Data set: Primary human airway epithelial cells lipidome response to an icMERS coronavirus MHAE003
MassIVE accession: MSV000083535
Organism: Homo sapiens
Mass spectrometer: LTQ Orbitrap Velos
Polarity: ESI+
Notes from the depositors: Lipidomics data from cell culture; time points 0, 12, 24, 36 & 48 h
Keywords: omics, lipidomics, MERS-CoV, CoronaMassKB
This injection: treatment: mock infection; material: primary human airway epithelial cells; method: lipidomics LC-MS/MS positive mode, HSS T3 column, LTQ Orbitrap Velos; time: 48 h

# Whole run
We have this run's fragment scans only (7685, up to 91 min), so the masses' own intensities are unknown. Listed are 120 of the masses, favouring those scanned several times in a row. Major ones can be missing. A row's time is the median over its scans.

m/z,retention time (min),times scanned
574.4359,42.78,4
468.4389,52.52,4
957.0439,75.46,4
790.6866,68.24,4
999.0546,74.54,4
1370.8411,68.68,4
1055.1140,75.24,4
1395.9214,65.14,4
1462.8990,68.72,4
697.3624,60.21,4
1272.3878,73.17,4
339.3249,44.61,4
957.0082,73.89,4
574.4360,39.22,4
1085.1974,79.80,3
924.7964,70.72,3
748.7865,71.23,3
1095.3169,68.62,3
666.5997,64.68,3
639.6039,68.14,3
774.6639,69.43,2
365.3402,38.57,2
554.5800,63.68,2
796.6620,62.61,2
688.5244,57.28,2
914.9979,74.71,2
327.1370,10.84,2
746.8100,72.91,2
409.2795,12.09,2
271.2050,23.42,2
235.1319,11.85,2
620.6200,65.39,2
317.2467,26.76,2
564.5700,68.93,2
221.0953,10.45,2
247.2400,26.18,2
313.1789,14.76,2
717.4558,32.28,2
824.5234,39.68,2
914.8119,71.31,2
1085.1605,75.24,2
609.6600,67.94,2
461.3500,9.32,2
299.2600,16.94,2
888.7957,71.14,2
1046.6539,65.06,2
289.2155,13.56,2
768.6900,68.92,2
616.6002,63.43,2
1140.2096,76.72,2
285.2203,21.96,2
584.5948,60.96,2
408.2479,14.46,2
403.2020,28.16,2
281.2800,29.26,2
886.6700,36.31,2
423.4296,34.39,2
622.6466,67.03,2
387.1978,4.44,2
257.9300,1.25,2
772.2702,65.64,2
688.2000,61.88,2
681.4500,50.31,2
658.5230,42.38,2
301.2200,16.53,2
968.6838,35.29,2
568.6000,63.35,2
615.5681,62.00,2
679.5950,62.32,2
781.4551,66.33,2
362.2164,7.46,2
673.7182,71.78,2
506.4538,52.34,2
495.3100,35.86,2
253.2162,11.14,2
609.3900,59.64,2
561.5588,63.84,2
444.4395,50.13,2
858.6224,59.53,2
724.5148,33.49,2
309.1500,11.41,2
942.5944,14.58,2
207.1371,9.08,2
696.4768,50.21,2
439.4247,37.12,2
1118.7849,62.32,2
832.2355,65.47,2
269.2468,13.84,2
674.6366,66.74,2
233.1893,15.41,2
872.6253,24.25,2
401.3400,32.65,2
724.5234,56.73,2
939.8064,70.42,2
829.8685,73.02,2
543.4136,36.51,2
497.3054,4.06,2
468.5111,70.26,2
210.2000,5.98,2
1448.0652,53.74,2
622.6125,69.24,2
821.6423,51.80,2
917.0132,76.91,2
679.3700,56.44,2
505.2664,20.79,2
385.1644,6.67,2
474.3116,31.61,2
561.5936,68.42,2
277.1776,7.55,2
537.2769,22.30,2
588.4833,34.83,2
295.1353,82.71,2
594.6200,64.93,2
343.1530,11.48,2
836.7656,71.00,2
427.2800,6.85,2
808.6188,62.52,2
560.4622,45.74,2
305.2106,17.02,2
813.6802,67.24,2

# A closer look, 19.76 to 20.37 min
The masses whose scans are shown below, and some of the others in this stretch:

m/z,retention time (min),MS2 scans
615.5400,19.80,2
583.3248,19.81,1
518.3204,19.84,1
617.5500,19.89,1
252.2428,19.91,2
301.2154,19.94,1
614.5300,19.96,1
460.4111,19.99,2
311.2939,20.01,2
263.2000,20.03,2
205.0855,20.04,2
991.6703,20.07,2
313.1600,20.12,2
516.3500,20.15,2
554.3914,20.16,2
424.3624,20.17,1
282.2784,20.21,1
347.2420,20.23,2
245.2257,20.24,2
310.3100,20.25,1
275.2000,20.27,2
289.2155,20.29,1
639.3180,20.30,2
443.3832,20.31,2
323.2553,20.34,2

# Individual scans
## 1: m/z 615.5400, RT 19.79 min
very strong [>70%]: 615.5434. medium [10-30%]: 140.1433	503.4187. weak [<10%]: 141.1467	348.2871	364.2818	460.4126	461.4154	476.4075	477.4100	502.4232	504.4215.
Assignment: Reads as inorganic or metal-containing ion. A better scan would help confirm this. Confidence 0.78.

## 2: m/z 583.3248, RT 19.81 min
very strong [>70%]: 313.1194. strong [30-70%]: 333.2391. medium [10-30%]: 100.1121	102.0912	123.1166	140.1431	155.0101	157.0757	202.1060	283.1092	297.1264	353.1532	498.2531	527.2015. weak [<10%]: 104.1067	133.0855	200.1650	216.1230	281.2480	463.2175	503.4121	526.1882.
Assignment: Low-mass fragments fit 157.0757 C10H9N2+, 140.1431 C9H18N+, 123.1166 C9H15+, 104.1067 C5H14NO+, 100.1121 C6H14N+. No confident formula. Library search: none.

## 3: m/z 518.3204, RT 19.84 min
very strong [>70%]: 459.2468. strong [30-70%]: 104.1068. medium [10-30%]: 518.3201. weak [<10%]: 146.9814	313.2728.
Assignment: Probably LPC 16:0, C24H50NO7P, as [M+Na]+. Confidence 0.73.
Peak formulas, by exact mass:
  m/z 518.3201 C24H50NNaO7P+ (precursor)
  m/z 459.2468 C21H41NaO7P+ loss of C3H9N
  m/z 313.2728 C19H37O3+
  m/z 146.9814 C2H5NaO4P+
  m/z 104.1068 C5H14NO+

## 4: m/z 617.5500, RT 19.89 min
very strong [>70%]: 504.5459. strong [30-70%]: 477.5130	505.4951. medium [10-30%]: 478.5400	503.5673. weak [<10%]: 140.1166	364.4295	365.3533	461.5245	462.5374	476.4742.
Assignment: Reads as inorganic or metal-containing ion. A better scan would help confirm this. Confidence 0.77.

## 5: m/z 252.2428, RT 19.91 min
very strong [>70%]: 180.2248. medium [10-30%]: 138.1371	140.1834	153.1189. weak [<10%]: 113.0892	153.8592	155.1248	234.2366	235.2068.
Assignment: The ion is C15H30N3+. A better scan would help confirm this. Much of the strong signal is not assigned to this ion.

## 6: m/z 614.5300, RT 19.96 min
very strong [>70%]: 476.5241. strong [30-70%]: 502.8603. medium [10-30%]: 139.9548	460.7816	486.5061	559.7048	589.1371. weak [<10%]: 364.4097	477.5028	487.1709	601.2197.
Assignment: Reads as inorganic or metal-containing ion. A better scan would help confirm this. Confidence 0.78.

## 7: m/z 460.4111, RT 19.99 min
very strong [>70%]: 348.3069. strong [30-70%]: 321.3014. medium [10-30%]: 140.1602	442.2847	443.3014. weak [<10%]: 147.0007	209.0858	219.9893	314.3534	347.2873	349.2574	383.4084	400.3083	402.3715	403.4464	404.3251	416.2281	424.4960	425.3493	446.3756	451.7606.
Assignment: Tentative composition C30H54NO2+. A better scan would help confirm this. Much of the strong signal is not assigned to this ion.

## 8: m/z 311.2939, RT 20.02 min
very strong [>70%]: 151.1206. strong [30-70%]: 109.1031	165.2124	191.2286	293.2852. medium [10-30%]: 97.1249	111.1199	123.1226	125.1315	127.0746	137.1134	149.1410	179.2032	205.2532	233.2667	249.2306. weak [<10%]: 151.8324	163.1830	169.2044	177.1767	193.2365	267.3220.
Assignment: Tentative composition C20H39O2+. Much of the strong signal is not assigned to this ion.

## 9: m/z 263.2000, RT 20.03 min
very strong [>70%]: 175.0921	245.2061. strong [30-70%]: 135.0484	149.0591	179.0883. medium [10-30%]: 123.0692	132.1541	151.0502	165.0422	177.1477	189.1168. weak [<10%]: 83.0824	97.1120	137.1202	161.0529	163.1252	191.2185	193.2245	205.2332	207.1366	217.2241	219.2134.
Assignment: The ion is C17H27O2+. A better scan would help confirm this. Much of the strong signal is not assigned to this ion.

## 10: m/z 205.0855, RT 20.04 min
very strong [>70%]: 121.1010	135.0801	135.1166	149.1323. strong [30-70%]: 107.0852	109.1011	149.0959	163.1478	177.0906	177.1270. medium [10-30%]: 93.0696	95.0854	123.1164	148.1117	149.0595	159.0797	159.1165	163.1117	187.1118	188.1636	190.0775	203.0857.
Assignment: The ion is C12H13O3+.

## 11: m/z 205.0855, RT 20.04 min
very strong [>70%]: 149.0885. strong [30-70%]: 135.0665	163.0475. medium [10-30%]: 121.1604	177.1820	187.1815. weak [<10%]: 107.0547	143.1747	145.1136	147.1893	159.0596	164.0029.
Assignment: The ion is C12H13O3+. A better scan would help confirm this. Much of the strong signal is not assigned to this ion.

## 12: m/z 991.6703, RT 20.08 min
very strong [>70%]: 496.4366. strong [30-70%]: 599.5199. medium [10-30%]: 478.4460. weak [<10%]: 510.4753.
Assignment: The ion is C48H101N2O14P2+. A better scan would help confirm this. Confidence 0.97.

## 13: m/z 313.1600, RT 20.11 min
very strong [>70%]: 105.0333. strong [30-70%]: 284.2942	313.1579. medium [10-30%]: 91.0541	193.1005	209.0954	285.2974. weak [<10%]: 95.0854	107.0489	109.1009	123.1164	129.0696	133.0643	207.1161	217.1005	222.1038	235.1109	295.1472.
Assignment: Ion C23H21O+, likely [M+H]+ of C23H20O; structure open. Confidence 0.86.
Peak formulas, by exact mass:
  m/z 313.1579 C23H21O+ (precursor)
  m/z 295.1472 C23H19+ loss of H2O
  m/z 235.1109 C17H15O+ loss of C6H6
  m/z 217.1005 C17H13+ loss of C6H8O
  m/z 209.0954 C15H13O+
  m/z 207.1161 C16H15+
  m/z 193.1005 C15H13+
  m/z 133.0643 C9H9O+
  m/z 107.0489 C7H7O+
  m/z 105.0333 C7H5O+
  m/z 91.0541 C7H7+
Possible structures for C23H20O [M+H]+ (probability):
  1,3,5-triphenylpent-2-en-1-one, O=C(C=C(CCc1ccccc1)c1ccccc1)c1ccccc1 (0.20)
  2-benzyl-1,4-diphenylbut-3-en-1-one, O=C(c1ccccc1)C(C=Cc1ccccc1)Cc1ccccc1 (0.08)
  [(2R,3R)-2,3-diphenylcyclobutyl]-phenylmethanone, O=C(c1ccccc1)C1CC(c2ccccc2)C1c1ccccc1 (0.03)
  other (0.69)

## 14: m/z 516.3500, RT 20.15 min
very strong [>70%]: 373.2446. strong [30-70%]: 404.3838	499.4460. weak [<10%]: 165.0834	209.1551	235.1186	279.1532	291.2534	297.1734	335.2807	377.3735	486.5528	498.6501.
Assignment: The ion is C27H50NO8+. A better scan would help confirm this. Confidence 0.94.
Peak formulas, by exact mass:
  m/z 291.2534 C16H35O4+
  m/z 235.1186 C10H19O6+

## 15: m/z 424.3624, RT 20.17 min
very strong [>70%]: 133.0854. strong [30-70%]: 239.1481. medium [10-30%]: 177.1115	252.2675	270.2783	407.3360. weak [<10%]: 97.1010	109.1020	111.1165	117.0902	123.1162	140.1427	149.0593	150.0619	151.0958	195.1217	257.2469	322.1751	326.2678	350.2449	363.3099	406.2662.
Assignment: Likely Laureth-5, CCCCCCCCCCCCOCCOCCOCCOCCOCCO or a close isomer (C22H46O6, [M+NH4]+). Confidence 0.76.
Peak formulas, by exact mass:
  m/z 407.3360 C22H47O6+ loss of NH3
  m/z 326.2678 C19H36NO3+
  m/z 239.1481 C10H23O6+
  m/z 195.1217 C8H19O5+
  m/z 151.0958 C6H15O4+
  m/z 111.1165 C8H15+
  m/z 97.1010 C7H13+

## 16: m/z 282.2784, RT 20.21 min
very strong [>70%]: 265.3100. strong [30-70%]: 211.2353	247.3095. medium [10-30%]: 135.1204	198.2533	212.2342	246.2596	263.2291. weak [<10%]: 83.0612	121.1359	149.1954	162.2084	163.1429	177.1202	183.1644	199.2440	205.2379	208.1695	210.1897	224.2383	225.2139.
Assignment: Tentative composition C18H36NO+. Much of the strong signal is not assigned to this ion.

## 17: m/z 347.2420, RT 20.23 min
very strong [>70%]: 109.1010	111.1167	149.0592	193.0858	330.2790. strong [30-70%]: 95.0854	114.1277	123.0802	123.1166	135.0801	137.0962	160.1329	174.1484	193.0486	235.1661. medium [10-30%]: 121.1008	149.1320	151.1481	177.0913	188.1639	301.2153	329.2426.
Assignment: Low-mass fragments fit 151.1481 C11H19+, 149.1320 C11H17+, 137.0962 C9H13O+, 123.1166 C9H15+, 121.1008 C9H13+, 114.1277 C7H16N+, 111.1167 C8H15+, 109.1010 C8H13+, 95.0854 C7H11+. No confident formula. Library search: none.

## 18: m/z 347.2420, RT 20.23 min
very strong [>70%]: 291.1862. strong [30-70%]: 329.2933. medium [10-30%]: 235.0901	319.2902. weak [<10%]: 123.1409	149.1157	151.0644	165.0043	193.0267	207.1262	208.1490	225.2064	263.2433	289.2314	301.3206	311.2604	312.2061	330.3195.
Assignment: Tentative composition C19H31N4O2+. Much of the strong signal is not assigned to this ion.

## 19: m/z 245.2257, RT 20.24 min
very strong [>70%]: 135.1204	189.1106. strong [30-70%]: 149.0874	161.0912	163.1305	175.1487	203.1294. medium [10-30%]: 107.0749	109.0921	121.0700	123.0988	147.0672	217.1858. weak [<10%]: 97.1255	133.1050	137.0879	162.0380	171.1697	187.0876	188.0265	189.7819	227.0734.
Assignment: The ion is C18H29+. A better scan would help confirm this. Much of the strong signal is not assigned to this ion.

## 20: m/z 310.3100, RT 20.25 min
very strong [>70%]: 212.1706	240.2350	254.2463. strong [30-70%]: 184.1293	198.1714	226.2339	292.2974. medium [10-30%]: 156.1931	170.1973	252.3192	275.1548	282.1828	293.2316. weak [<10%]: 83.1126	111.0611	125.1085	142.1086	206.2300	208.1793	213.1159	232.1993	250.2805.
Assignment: Tentative composition C20H40NO+. A better scan would help confirm this. Much of the strong signal is not assigned to this ion.

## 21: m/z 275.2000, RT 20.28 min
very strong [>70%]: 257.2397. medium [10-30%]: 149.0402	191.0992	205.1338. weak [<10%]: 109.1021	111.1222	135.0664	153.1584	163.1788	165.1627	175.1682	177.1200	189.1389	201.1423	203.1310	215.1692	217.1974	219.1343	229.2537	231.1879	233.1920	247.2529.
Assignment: The ion is C18H27O2+. A better scan would help confirm this. Much of the strong signal is not assigned to this ion.

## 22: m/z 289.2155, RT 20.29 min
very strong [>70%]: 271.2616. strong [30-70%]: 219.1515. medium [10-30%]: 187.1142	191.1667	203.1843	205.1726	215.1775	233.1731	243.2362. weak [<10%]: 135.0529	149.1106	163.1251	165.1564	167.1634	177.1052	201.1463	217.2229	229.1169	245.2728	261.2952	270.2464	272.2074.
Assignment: Tentative composition C19H29O2+. A better scan would help confirm this. Much of the strong signal is not assigned to this ion.

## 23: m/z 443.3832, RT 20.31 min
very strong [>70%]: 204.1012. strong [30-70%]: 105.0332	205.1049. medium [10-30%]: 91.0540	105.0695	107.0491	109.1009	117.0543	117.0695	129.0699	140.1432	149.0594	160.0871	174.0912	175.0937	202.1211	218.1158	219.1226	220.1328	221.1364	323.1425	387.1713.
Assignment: Low-mass fragments fit 140.1432 C9H18N+, 129.0699 C10H9+, 117.0695 C9H9+, 117.0543 C5H9O3+, 109.1009 C8H13+, 105.0695 C8H9+, 91.0540 C7H7+. No confident formula. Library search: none.

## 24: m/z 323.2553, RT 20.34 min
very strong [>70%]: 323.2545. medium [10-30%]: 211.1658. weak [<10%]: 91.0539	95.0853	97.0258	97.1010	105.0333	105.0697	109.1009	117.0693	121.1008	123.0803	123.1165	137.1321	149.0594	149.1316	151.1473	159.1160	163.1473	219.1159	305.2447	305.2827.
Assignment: Neutral losses: H2O to 305.2447. Low-mass fragments fit 163.1473 C12H19+, 151.1473 C11H19+, 149.1316 C11H17+, 123.1165 C9H15+, 121.1008 C9H13+, 117.0693 C9H9+, 109.1009 C8H13+, 105.0697 C8H9+, 97.1010 C7H13+, 95.0853 C7H11+, 91.0539 C7H7+. No confident formula. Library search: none.

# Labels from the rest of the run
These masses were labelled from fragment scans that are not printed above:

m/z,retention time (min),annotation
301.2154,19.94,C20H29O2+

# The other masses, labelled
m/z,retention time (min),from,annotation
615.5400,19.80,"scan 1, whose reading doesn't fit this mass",unlabelled
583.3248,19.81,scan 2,unlabelled
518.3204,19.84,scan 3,"likely LPC 16:0, C24H50NO7P [M+Na]+"
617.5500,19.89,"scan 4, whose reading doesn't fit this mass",unlabelled
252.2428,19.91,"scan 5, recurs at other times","probably C15H30N3+ (the spectrum may be mixed) (perhaps background, or a peak's tail)"
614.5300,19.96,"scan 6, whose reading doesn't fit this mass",unlabelled
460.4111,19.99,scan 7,tentatively C30H54NO2+ (the spectrum may be mixed)
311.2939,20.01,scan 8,tentatively C20H39O2+ (the spectrum may be mixed)
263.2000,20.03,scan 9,probably C17H27O2+ (the spectrum may be mixed)
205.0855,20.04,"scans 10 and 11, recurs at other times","probably C12H13O3+ (perhaps background, or a peak's tail)"
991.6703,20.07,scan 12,probably C48H101N2O14P2+
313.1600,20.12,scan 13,probably C23H20O [M+H]+
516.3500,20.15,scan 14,probably C27H50NO8+
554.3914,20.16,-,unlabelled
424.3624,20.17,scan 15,"likely Laureth-5 or an isomer, C22H46O6 [M+NH4]+, usually a lab contaminant"
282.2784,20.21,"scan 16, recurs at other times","tentatively C18H36NO+ (the spectrum may be mixed) (perhaps background, or a peak's tail)"
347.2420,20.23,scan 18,tentatively C19H31N4O2+ (the spectrum may be mixed)
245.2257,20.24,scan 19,probably C18H29+ (the spectrum may be mixed)
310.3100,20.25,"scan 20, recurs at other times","tentatively C20H40NO+ (the spectrum may be mixed) (perhaps background, or a peak's tail)"
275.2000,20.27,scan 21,probably C18H27O2+ (the spectrum may be mixed)
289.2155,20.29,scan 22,tentatively C19H29O2+ (the spectrum may be mixed)
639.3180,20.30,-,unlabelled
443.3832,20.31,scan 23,unlabelled
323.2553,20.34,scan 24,unlabelled